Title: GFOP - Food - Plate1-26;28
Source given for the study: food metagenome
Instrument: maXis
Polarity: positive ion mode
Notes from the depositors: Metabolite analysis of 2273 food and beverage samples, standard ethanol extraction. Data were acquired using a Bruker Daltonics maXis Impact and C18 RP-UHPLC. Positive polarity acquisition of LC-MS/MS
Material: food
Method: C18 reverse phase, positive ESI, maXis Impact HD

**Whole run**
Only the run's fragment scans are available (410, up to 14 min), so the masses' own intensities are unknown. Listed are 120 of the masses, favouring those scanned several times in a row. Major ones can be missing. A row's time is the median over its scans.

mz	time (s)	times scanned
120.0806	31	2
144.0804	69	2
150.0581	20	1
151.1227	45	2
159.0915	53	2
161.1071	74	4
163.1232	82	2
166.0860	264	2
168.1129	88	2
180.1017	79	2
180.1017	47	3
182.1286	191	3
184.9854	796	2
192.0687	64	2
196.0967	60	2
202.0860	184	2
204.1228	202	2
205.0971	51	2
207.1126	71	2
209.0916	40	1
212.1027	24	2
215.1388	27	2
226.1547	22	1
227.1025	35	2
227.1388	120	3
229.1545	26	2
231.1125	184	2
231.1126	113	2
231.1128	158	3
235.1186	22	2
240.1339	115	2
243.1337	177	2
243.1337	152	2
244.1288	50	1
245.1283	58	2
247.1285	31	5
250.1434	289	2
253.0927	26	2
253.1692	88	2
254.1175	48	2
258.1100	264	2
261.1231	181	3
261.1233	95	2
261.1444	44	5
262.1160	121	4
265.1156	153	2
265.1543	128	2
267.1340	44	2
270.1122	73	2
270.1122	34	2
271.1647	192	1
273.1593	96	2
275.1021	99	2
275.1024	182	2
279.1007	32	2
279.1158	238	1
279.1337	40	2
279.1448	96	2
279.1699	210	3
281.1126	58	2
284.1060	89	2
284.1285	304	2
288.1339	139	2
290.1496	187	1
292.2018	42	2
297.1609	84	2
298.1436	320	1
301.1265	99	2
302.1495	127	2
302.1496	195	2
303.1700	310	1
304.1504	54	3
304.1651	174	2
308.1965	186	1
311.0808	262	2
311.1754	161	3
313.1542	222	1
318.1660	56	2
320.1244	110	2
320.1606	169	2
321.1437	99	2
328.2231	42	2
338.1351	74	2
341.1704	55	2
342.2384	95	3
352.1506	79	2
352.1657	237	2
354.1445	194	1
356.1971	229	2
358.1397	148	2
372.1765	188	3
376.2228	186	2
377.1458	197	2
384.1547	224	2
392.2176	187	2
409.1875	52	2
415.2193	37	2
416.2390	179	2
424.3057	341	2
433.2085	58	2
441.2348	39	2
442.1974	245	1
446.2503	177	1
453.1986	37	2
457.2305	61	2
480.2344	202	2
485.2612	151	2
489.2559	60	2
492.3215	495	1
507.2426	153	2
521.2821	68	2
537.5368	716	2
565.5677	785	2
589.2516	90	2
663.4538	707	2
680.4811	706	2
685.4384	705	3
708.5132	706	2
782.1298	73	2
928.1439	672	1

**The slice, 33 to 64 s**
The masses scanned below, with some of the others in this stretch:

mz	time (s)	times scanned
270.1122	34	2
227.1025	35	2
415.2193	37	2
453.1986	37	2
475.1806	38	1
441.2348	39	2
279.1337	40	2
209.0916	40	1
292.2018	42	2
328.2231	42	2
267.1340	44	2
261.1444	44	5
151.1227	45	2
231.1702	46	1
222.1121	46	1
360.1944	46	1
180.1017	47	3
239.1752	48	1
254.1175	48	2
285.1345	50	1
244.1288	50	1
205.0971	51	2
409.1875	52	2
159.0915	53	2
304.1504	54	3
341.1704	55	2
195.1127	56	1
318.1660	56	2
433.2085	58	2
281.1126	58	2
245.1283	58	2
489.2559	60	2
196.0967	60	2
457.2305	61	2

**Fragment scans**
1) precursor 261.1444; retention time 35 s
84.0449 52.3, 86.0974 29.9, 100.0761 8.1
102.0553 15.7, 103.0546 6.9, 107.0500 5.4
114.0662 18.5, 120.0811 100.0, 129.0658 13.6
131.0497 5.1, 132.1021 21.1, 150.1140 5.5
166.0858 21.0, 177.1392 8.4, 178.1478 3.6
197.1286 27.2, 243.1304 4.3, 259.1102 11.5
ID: Tentative composition C11H21N2O5+.
Assigned peaks: 84.0449: C4H6NO+ (C7H15NO4 lost) | 86.0974: C5H12N+ (C6H9NO5 lost) | 100.0761: C5H10NO+ (C6H11NO4 lost) | 102.0553: C4H8NO2+ (C7H13NO3 lost) | 103.0546: C8H7+ | 107.0500: C7H7O+ | 120.0811: C8H10N+ | 129.0658: C5H9N2O2+ (C6H12O3 lost) | 131.0497: C9H7O+ | 132.1021: C6H14NO2+ (C5H7NO3 lost) | 166.0858: C9H12NO2+ | 197.1286: C10H17N2O2+ (CH2O2 + H2O lost)

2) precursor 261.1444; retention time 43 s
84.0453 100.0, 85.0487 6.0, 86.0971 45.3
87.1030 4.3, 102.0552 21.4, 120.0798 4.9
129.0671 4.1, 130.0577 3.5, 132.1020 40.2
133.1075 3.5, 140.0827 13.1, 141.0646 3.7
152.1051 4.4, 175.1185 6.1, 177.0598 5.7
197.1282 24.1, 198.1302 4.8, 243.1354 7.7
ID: Likely formula C11H20N2O5 ([M+H]+, ion C11H21N2O5+). Likely class: Carboxylic acids and derivatives. This scan alone may not settle the call.
Assigned peaks: 84.0453: C4H6NO+ (C7H15NO4 lost) | 86.0971: C5H12N+ (C6H9NO5 lost) | 102.0552: C4H8NO2+ (C7H13NO3 lost) | 120.0798: C8H10N+ | 132.1020: C6H14NO2+ (C5H7NO3 lost) | 197.1282: C10H17N2O2+ (CH2O2 + H2O lost)
Possible structures for C11H20N2O5 [M+H]+ (probability): Glu-Leu, CC(C)CC(NC(=O)C(N)CCC(=O)O)C(=O)O, p=0.07 | gamma-Glu-Ile, CCC(C)C(NC(=O)CCC(N)C(=O)O)C(=O)O, p=0.03 | none of these, p=0.90

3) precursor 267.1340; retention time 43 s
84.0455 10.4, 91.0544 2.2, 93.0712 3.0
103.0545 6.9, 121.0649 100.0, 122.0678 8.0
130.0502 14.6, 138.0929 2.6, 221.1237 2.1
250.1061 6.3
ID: [M+H]+ of C13H18N2O4, probably gamma-glutamyltyramine, NC(CCC(=O)NCCc1ccc(O)cc1)C(=O)O. Likely class: Carboxylic acids and derivatives.
Assigned peaks: 103.0545: C8H7+ (C5H12N2O4 lost) | 121.0649: C8H9O+ (*CCc1ccc(O)cc1) | 130.0502: C5H8NO3+ (*C(=O)CCC(N)C(=O)O)
Possible structures for C13H18N2O4 [M+H]+ (probability): gamma-glutamyltyramine, NC(CCC(=O)NCCc1ccc(O)cc1)C(=O)O, p=0.70 | NC(=O)CCC(NCCc1ccc(O)cc1)C(=O)O, p=0.03 | none of these, p=0.27

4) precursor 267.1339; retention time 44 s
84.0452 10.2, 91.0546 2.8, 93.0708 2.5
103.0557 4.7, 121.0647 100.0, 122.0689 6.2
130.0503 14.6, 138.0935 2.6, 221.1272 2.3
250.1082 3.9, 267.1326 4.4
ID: Tentatively gamma-glutamyltyramine, NC(CCC(=O)NCCc1ccc(O)cc1)C(=O)O (C13H18N2O4, [M+H]+). Likely class: Carboxylic acids and derivatives.
Assigned peaks: 84.0452: C4H6NO+ (C9H13NO3 lost) | 121.0647: C8H9O+ (C5H10N2O3 lost) | 130.0503: C5H8NO3+ (C8H11NO lost) | 267.1326: C13H19N2O4+ precursor
Possible structures for C13H18N2O4 [M+H]+ (probability): gamma-glutamyltyramine, NC(CCC(=O)NCCc1ccc(O)cc1)C(=O)O, p=0.70 | NC(=O)CCC(NCCc1ccc(O)cc1)C(=O)O, p=0.03 | none of these, p=0.27

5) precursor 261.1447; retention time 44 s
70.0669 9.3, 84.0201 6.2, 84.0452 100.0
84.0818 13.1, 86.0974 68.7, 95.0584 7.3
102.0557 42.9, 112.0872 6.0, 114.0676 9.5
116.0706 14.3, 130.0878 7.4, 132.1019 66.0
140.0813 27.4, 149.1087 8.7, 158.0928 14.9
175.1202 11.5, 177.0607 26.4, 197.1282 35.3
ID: Likely formula C11H20N2O5 ([M+H]+, ion C11H21N2O5+). Likely class: Carboxylic acids and derivatives. This scan alone may not settle the call.
Assigned peaks: 84.0452: C4H6NO+ (C7H15NO4 lost) | 86.0974: C5H12N+ (C6H9NO5 lost) | 102.0557: C4H8NO2+ (C7H13NO3 lost) | 116.0706: C5H10NO2+ (C6H11NO3 lost) | 132.1019: C6H14NO2+ (C5H7NO3 lost) | 197.1282: C10H17N2O2+ (CH2O2 + H2O lost)
Possible structures for C11H20N2O5 [M+H]+ (probability): Glu-Leu, CC(C)CC(NC(=O)C(N)CCC(=O)O)C(=O)O, p=0.07 | gamma-Glu-Ile, CCC(C)C(NC(=O)CCC(N)C(=O)O)C(=O)O, p=0.03 | none of these, p=0.90

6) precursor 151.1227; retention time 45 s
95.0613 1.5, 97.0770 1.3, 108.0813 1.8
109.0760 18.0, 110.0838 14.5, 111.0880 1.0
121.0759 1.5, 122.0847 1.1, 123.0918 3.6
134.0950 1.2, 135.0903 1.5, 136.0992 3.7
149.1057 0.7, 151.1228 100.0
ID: The ion is C9H15N2+.
Assigned peaks: 95.0613: C5H7N2+ (C4H8 lost) | 97.0770: C5H9N2+ (C4H6 lost) | 108.0813: C7H10N+ (C2H5N lost) | 109.0760: C6H9N2+ (C3H6 lost) | 121.0759: C7H9N2+ (C2H6 lost) | 123.0918: C7H11N2+ (C2H4 lost) | 136.0992: C8H12N2+• | 151.1228: C9H15N2+ precursor

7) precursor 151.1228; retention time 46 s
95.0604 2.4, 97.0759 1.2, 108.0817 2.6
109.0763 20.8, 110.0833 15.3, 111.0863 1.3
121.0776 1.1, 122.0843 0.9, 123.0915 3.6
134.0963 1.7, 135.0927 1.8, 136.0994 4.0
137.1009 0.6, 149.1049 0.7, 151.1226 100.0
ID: The ion is C9H15N2+.
Assigned peaks: 95.0604: C5H7N2+ (C4H8 lost) | 97.0759: C5H9N2+ (C4H6 lost) | 108.0817: C7H10N+ (C2H5N lost) | 109.0763: C6H9N2+ (C3H6 lost) | 123.0915: C7H11N2+ (C2H4 lost) | 134.0963: C9H12N+ (NH3 lost) | 136.0994: C8H12N2+• | 151.1226: C9H15N2+ precursor

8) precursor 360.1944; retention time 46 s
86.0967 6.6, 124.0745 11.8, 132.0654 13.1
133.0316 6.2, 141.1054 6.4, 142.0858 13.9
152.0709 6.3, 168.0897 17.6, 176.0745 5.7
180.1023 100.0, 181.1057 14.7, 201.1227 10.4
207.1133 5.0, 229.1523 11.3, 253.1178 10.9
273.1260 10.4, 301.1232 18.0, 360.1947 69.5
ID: Formula candidates: C16H30N3O4S+ 0.27. Low-mass fragments fit 152.0709 C8H10NO2+, 132.0654 C5H10NO3+, 86.0967 C5H12N+.

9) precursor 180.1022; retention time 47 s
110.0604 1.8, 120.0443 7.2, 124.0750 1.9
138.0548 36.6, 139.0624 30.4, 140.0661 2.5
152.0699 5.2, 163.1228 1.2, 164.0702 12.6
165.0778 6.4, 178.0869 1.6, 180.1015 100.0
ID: Likely formula C10H13NO2 ([M+H]+, ion C10H14NO2+).
Assigned peaks: 110.0604: C6H8NO+ (C4H6O lost) | 120.0443: C7H6NO+ (C3H8O lost) | 124.0750: C7H10NO+ (C3H4O lost) | 138.0548: C7H8NO2+ (C3H6 lost) | 139.0624: C7H9NO2+• | 152.0699: C8H10NO2+ (C2H4 lost) | 164.0702: C9H10NO2+ (CH4 lost) | 165.0778: C9H11NO2+• | 180.1015: C10H14NO2+ precursor

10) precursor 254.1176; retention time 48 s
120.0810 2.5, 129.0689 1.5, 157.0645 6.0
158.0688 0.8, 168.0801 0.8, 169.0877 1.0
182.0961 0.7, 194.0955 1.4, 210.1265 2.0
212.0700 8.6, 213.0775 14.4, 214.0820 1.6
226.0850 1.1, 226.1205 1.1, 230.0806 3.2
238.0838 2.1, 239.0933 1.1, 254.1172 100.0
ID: The ion is C16H16NO2+.
Assigned peaks: 120.0810: C8H10N+ (C8H6O2 lost) | 129.0689: C10H9+ (C6H7NO2 lost) | 157.0645: C11H9O+ (C5H7NO lost) | 168.0801: C12H10N+ (C4H6O2 lost) | 182.0961: C13H12N+ (C3H4O2 lost) | 194.0955: C14H12N+ (C2H4O2 lost) | 212.0700: C13H10NO2+ (C3H6 lost) | 213.0775: C13H11NO2+• | 254.1172: C16H16NO2+ precursor

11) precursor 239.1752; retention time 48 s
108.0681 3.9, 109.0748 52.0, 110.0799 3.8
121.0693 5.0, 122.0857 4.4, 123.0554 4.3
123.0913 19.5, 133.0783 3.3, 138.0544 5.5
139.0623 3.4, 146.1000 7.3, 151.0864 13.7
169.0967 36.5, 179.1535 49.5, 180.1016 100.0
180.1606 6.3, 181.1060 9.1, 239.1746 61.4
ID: Likely formula C13H22N2O2 ([M+H]+, ion C13H23N2O2+).
Assigned peaks: 123.0554: C6H7N2O+ (C7H16O lost) | 123.0913: C7H11N2+ (C6H12O2 lost) | 138.0544: C7H8NO2+ (C6H15N lost) | 151.0864: C8H11N2O+ (C5H12O lost) | 169.0967: C8H13N2O2+ (C5H10 lost) | 179.1535: C11H19N2+ (C2H4O2 lost) | 180.1016: C10H14NO2+ (C3H9N lost) | 239.1746: C13H23N2O2+ precursor

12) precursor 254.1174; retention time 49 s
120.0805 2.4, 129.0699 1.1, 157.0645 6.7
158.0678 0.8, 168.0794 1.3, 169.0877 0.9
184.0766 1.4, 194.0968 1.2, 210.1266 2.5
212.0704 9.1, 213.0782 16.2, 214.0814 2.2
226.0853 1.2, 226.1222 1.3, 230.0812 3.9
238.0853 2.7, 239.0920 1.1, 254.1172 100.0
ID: The ion is C16H16NO2+.
Assigned peaks: 120.0805: C8H10N+ (C8H6O2 lost) | 129.0699: C10H9+ (C6H7NO2 lost) | 157.0645: C11H9O+ (C5H7NO lost) | 184.0766: C12H10NO+ (C4H6O lost) | 194.0968: C14H12N+ (C2H4O2 lost) | 212.0704: C13H10NO2+ (C3H6 lost) | 213.0782: C13H11NO2+• | 226.0853: C14H12NO2+ (C2H4 lost) | 226.1222: C15H16NO+ (CO lost) | 238.0853: C15H12NO2+ (CH4 lost) | 254.1172: C16H16NO2+ precursor

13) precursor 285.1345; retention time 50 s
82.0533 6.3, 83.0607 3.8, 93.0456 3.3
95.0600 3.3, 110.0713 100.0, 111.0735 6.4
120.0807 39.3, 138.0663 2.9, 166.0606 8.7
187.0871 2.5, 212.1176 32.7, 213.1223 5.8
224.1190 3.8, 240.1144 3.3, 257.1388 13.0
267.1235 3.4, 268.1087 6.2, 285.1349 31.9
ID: The ion is C15H17N4O2+.
Assigned peaks: 110.0713: C5H8N3+ (C10H9NO2 lost) | 120.0807: C8H10N+ (C7H7N3O2 lost) | 166.0606: C7H8N3O2+ (C8H9N lost) | 212.1176: C13H14N3+ (C2H3NO2 lost) | 257.1388: C14H17N4O+ (CO lost) | 268.1087: C15H14N3O2+ (NH3 lost) | 285.1349: C15H17N4O2+ precursor
Possible structures (probability): CYCLO(-HIS-PHE), O=C1NC(Cc2cnc[nH]2)C(=O)NC1Cc1ccccc1 as [M+H]+, p=0.49 | Phe-his, NC(Cc1ccccc1)C(=O)NC(Cc1cnc[nH]1)C(=O)O as [M+H-H2O]+, p=0.14 | none of these, p=0.37

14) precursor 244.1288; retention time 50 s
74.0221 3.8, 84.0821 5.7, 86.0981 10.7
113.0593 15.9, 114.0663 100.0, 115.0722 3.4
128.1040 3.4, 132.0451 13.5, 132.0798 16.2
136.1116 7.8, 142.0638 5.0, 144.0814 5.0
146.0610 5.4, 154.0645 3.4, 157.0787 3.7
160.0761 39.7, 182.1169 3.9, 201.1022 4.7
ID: Tentative composition C10H18N3O4+. Possibly formed in the source.
Assigned peaks: 113.0593: C6H9O2+ (C4H9N3O2 lost) | 114.0663: C4H8N3O+ (C6H10O3 lost) | 132.0451: C8H6NO+ | 132.0798: C9H10N+ | 136.1116: C9H14N+ (CH4N2O4 lost) | 146.0610: C9H8NO+

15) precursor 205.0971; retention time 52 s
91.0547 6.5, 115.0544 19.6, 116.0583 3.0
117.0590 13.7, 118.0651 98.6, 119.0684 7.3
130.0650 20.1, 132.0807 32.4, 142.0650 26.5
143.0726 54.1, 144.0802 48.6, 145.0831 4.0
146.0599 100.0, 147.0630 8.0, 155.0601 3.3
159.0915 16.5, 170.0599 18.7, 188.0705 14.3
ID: Putatively Tryptophan (C11H12N2O2, [M+H]+): NC(Cc1c[nH]c2ccccc12)C(=O)O. Class: Organoheterocyclic compounds / Indoles and derivatives.
Assigned peaks: 91.0547: C7H7+ (C4H6N2O2 lost) | 115.0544: C9H7+ (C2H6N2O2 lost) | 118.0651: C8H8N+ (*c1c[nH]c2ccccc12) | 130.0650: C9H8N+ indolylmethyl (quinolinium) | 132.0807: C9H10N+ (*Cc1c[nH]c2ccccc12) | 142.0650: C10H8N+ (CH5NO2 lost) | 143.0726: C10H9N+• | 144.0802: C10H10N+ (CH3NO2 lost) | 146.0599: C9H8NO+ (C2H5NO lost) | 159.0915: C10H11N2+ tryptophan immonium | 170.0599: C11H8NO+ (H2O + NH3 lost) | 188.0705: C11H10NO2+ (NH3 lost)

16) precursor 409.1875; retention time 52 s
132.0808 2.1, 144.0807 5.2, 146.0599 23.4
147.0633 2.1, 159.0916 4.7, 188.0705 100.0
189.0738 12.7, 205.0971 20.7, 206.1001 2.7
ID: Appears at about the same time as scan 15, and the two masses fit one molecule, C11H12N2O2, as [M+H]+ there and [2M+H]+ here. The ion is then C22H25N4O4+.
Assigned peaks: 144.0807: C10H10N+ | 146.0599: C9H8NO+ | 159.0916: C10H11N2+ | 188.0705: C11H10NO2+ | 205.0971: C11H13N2O2+

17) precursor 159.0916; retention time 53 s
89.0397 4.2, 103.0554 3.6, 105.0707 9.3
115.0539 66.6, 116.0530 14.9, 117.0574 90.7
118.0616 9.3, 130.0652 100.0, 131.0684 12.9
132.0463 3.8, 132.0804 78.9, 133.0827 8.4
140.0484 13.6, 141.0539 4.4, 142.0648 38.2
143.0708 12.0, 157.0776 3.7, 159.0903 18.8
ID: Likely formula C10H10N2 ([M+H]+, ion C10H11N2+). Likely class: Indoles and derivatives.
Assigned peaks: 105.0707: C8H9+ (C2H2N2 lost) | 115.0539: C9H7+ (CH4N2 lost) | 117.0574: C8H7N+• | 130.0652: C9H8N+ (CH3N lost) | 132.0804: C9H10N+ (HCN lost) | 142.0648: C10H8N+ (NH3 lost) | 159.0903: C10H11N2+ precursor
Possible structures for C10H10N2 [M+H]+ (probability): 1,2,3,4-tetrahydropyrrolo[2,3-b]indole, c1ccc2c3c([nH]c2c1)NCC3, p=0.39 | 3-(aziridin-2-yl)-1H-indole, c1ccc2c(C3CN3)c[nH]c2c1, p=0.10 | 2-(1H-indol-3-yl)ethanimine, N=CCc1c[nH]c2ccccc12, p=0.06 | none of these, p=0.45

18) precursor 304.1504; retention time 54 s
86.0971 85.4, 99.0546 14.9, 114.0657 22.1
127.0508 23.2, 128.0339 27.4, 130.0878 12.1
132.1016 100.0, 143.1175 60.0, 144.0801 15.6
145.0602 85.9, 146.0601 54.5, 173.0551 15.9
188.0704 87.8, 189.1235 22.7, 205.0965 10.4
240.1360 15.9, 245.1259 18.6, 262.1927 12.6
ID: Likely formula C12H21N3O6 ([M+H]+, ion C12H22N3O6+).
Assigned peaks: 86.0971: C5H12N+ | 99.0546: C4H7N2O+ | 114.0657: C4H8N3O+ (C8H14O5 lost) | 127.0508: C5H7N2O2+ (C7H15NO4 lost) | 128.0339: C5H6NO3+ (C7H16N2O3 lost) | 132.1016: C6H14NO2+ (C6H8N2O4 lost) | 143.1175: C7H15N2O+ (C5H7NO5 lost) | 144.0801: C10H10N+ | 145.0602: C5H9N2O3+ (C7H13NO3 lost) | 146.0601: C9H8NO+ | 173.0551: C6H9N2O4+ (C6H13NO2 lost) | 188.0704: C11H10NO2+ | 189.1235: C8H17N2O3+ (C4H5NO3 lost) | 205.0965: C11H13N2O2+
Possible structures for C12H21N3O6 [M+H]+ (probability): Asp-Gly-Leu, CC(C)CC(NC(=O)CNC(=O)C(N)CC(=O)O)C(=O)O, p=0.15 | Asp-Gly-Ile, CCC(C)C(NC(=O)CNC(=O)C(N)CC(=O)O)C(=O)O, p=0.09 | none of these, p=0.76

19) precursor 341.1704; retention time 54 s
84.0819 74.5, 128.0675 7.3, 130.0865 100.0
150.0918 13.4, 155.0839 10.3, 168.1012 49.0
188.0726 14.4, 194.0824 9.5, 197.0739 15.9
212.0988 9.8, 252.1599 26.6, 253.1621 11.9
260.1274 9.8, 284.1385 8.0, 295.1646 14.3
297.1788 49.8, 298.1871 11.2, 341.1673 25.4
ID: Precursor loses CH2O2 to 295.1646. Low-mass fragments fit 150.0918 C9H12NO+, 130.0865 C6H12NO2+.

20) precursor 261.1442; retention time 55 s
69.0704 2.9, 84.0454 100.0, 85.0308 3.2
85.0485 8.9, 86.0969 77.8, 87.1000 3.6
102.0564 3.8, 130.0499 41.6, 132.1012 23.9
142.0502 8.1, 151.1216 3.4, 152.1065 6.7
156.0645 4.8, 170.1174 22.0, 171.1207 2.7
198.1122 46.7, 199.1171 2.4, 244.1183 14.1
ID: The ion is C11H21N2O5+. Likely class: Carboxylic acids and derivatives.
Assigned peaks: 86.0969: C5H12N+ (C6H9NO5 lost) | 130.0499: C5H8NO3+ (C6H13NO2 lost) | 132.1012: C6H14NO2+ (C5H7NO3 lost) | 142.0502: C6H8NO3+ (C5H13NO2 lost) | 152.1065: C9H14NO+ (C2H7NO4 lost) | 156.0645: C7H10NO3+ (C4H11NO2 lost) | 170.1174: C9H16NO2+ (C2H5NO3 lost) | 198.1122: C10H16NO3+ (CH5NO2 lost) | 244.1183: C11H18NO5+ (NH3 lost)

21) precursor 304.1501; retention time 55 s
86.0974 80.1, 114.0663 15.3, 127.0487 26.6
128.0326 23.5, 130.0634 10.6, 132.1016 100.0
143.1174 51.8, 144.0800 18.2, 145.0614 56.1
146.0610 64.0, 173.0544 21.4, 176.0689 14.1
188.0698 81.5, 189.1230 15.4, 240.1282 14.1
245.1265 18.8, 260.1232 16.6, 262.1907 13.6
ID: Likely formula C12H21N3O6 ([M+H]+, ion C12H22N3O6+). This scan alone may not settle the call.
Assigned peaks: 86.0974: C5H12N+ | 114.0663: C4H8N3O+ (C8H14O5 lost) | 132.1016: C6H14NO2+ (C6H8N2O4 lost) | 143.1174: C7H15N2O+ (C5H7NO5 lost) | 144.0800: C10H10N+ | 145.0614: C5H9N2O3+ (C7H13NO3 lost) | 188.0698: C11H10NO2+ | 189.1230: C8H17N2O3+ (C4H5NO3 lost) | 260.1232: C10H18N3O5+ (C2H4O lost)

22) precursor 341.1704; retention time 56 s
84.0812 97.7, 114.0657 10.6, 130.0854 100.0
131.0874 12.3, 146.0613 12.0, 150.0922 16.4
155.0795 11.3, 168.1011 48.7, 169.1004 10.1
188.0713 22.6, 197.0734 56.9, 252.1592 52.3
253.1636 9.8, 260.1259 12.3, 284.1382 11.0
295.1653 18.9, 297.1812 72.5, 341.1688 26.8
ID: Tentative composition C16H25N2O6+.
Assigned peaks: 84.0812: C5H10N+ | 130.0854: C6H12NO2+ | 150.0922: C9H12NO+ (C7H13NO5 lost) | 168.1011: C9H14NO2+ (C7H11NO4 lost) | 169.1004: C13H13+ | 252.1592: C14H22NO3+ (C2H3NO3 lost) | 295.1653: C15H23N2O4+ (CH2O2 lost) | 297.1812: C15H25N2O4+ (CO2 lost) | 341.1688: C16H25N2O6+ precursor

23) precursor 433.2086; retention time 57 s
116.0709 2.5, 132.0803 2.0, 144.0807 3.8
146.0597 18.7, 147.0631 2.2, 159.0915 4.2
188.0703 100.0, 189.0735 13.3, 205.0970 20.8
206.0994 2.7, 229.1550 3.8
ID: Likely formula C21H28N4O6 ([M+H]+, ion C21H29N4O6+).
Assigned peaks: 146.0597: C9H8NO+ | 159.0915: C10H11N2+ | 188.0703: C11H10NO2+ | 205.0970: C11H13N2O2+

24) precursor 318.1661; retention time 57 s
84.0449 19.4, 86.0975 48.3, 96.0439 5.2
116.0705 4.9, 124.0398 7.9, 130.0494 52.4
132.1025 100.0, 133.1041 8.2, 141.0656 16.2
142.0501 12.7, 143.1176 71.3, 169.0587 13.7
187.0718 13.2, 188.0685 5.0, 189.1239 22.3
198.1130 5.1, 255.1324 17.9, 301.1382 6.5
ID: Likely formula C13H23N3O6 ([M+H]+, ion C13H24N3O6+).
Assigned peaks: 84.0449: C4H6NO+ | 96.0439: C5H6NO+ | 116.0705: C5H10NO2+ | 124.0398: C6H6NO2+ (C7H18N2O4 lost) | 130.0494: C5H8NO3+ (C8H16N2O3 lost) | 132.1025: C6H14NO2+ (C7H10N2O4 lost) | 141.0656: C6H9N2O2+ (C7H15NO4 lost) | 142.0501: C6H8NO3+ (C7H16N2O3 lost) | 143.1176: C7H15N2O+ (C6H9NO5 lost) | 187.0718: C7H11N2O4+ (C6H13NO2 lost) | 189.1239: C8H17N2O3+ (C5H7NO3 lost) | 198.1130: C10H16NO3+ (C3H8N2O3 lost) | 301.1382: C13H21N2O6+ (NH3 lost)

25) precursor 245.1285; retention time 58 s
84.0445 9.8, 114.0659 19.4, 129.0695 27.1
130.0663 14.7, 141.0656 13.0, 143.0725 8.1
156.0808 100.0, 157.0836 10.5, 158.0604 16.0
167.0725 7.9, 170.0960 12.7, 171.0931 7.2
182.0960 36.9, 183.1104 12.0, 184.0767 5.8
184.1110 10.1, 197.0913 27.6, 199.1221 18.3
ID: The ion is C14H17N2O2+.
Assigned peaks: 84.0445: C4H6NO+ (C10H11NO lost) | 129.0695: C10H9+ (C4H8N2O2 lost) | 141.0656: C6H9N2O2+ (C8H8 lost) | 156.0808: C11H10N+ (C3H7NO2 lost) | 158.0604: C10H8NO+ (C4H9NO lost) | 170.0960: C12H12N+ (C2H5NO2 lost) | 182.0960: C13H12N+ (CH5NO2 lost) | 184.0767: C12H10NO+ (C2H7NO lost) | 199.1221: C13H15N2+ (CH2O2 lost)

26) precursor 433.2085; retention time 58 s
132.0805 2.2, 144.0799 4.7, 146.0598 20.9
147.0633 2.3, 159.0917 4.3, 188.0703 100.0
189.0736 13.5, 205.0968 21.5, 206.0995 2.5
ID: Likely formula C21H28N4O6 ([M+H]+, ion C21H29N4O6+).
Assigned peaks: 144.0799: C10H10N+ | 146.0598: C9H8NO+ | 159.0917: C10H11N2+ | 188.0703: C11H10NO2+ | 205.0968: C11H13N2O2+

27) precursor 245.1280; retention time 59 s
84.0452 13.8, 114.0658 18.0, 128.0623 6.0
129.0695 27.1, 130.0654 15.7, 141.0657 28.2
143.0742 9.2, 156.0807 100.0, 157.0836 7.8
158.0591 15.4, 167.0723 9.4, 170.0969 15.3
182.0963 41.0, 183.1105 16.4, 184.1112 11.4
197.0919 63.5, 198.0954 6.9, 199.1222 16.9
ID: Likely formula C14H16N2O2 ([M+H]+, ion C14H17N2O2+).
Assigned peaks: 84.0452: C4H6NO+ (C10H11NO lost) | 129.0695: C10H9+ (C4H8N2O2 lost) | 130.0654: C9H8N+ (C5H9NO2 lost) | 141.0657: C6H9N2O2+ (C8H8 lost) | 156.0807: C11H10N+ (C3H7NO2 lost) | 158.0591: C10H8NO+ (C4H9NO lost) | 170.0969: C12H12N+ (C2H5NO2 lost) | 182.0963: C13H12N+ (CH5NO2 lost) | 184.1112: C13H14N+ (CH3NO2 lost) | 199.1222: C13H15N2+ (CH2O2 lost)
Possible structures for C14H16N2O2 [M+H]+ (probability): 6-(1H-indol-3-yl)piperidine-2-carboxylic acid, O=C(O)C1CCCC(c2c[nH]c3ccccc23)N1, p=0.35 | none of these, p=0.65

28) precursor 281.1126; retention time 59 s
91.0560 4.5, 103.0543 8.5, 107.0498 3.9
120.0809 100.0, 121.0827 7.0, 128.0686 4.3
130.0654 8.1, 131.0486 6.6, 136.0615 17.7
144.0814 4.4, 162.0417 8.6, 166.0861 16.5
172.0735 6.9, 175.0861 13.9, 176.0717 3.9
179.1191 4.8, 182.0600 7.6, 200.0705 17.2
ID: Tentative: Asp-Phe (C13H16N2O5, [M+H]+), NC(CC(=O)O)C(=O)NC(Cc1ccccc1)C(=O)O, or a close isomer. (Organic acids and derivatives / Carboxylic acids and derivatives).
Assigned peaks: 103.0543: C8H7+ (C5H10N2O5 lost) | 107.0498: C7H7O+ (C6H10N2O4 lost) | 120.0809: C8H10N+ (C5H7NO5 lost) | 130.0654: C9H8N+ (C4H9NO5 lost) | 131.0486: C9H7O+ (C4H10N2O4 lost) | 144.0814: C10H10N+ (C3H7NO5 lost) | 166.0861: C9H12NO2+ (C4H5NO3 lost) | 175.0861: C10H11N2O+ (C3H6O4 lost) | 182.0600: C12H8NO+ | 200.0705: C12H10NO2+

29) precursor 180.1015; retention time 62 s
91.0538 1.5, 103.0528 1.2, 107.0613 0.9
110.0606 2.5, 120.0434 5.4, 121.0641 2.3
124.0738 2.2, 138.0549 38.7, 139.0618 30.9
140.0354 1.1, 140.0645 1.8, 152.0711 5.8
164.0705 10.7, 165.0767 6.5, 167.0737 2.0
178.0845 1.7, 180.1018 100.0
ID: Tentative composition C10H14NO2+. This spectrum alone may not be enough to confirm it.
Assigned peaks: 110.0606: C6H8NO+ (C4H6O lost) | 120.0434: C7H6NO+ (C3H8O lost) | 121.0641: C8H9O+ (C2H5NO lost) | 138.0549: C7H8NO2+ (C3H6 lost) | 152.0711: C8H10NO2+ (C2H4 lost) | 164.0705: C9H10NO2+ (CH4 lost) | 180.1018: C10H14NO2+ precursor

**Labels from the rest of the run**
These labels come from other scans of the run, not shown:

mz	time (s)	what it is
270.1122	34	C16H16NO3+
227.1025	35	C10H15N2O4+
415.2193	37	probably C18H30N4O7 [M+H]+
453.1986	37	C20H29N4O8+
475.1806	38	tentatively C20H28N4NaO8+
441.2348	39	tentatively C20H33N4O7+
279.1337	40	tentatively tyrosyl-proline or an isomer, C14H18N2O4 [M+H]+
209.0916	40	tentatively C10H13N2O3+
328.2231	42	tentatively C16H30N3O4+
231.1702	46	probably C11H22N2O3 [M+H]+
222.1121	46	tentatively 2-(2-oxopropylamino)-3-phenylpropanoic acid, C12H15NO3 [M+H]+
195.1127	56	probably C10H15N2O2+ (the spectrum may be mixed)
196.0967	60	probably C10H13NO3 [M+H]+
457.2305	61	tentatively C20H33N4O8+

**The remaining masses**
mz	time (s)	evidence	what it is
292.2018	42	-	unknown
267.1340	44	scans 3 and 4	likely gamma-glutamyltyramine, C13H18N2O4 [M+H]+
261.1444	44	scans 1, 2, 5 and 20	probably C11H20N2O5 [M+H]+
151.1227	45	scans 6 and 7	C9H15N2+
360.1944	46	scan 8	unknown
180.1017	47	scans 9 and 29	probably C10H13NO2 [M+H]+
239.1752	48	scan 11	probably C13H22N2O2 [M+H]+
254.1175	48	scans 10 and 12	C16H16NO2+
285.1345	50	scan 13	C15H17N4O2+
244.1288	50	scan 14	tentatively C10H18N3O4+
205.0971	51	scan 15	putatively Tryptophan, C11H12N2O2 [M+H]+
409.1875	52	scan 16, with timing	probably [2M+H]+ of the molecule that gives 205.0971 (putatively Tryptophan)
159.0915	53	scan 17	probably C10H10N2 [M+H]+
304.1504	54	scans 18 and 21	probably C12H21N3O6 [M+H]+
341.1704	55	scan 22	tentatively C16H25N2O6+
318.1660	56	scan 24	probably C13H23N3O6 [M+H]+
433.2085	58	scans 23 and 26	probably C21H28N4O6 [M+H]+
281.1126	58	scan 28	tentatively Asp-Phe or an isomer, C13H16N2O5 [M+H]+
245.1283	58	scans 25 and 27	probably C14H16N2O2 [M+H]+
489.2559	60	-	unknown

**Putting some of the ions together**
- At 51 s, 2 masses probably come from one molecule, putatively Tryptophan (C11H12N2O2): 205.0971 [M+H]+ and 409.1875 [2M+H]+.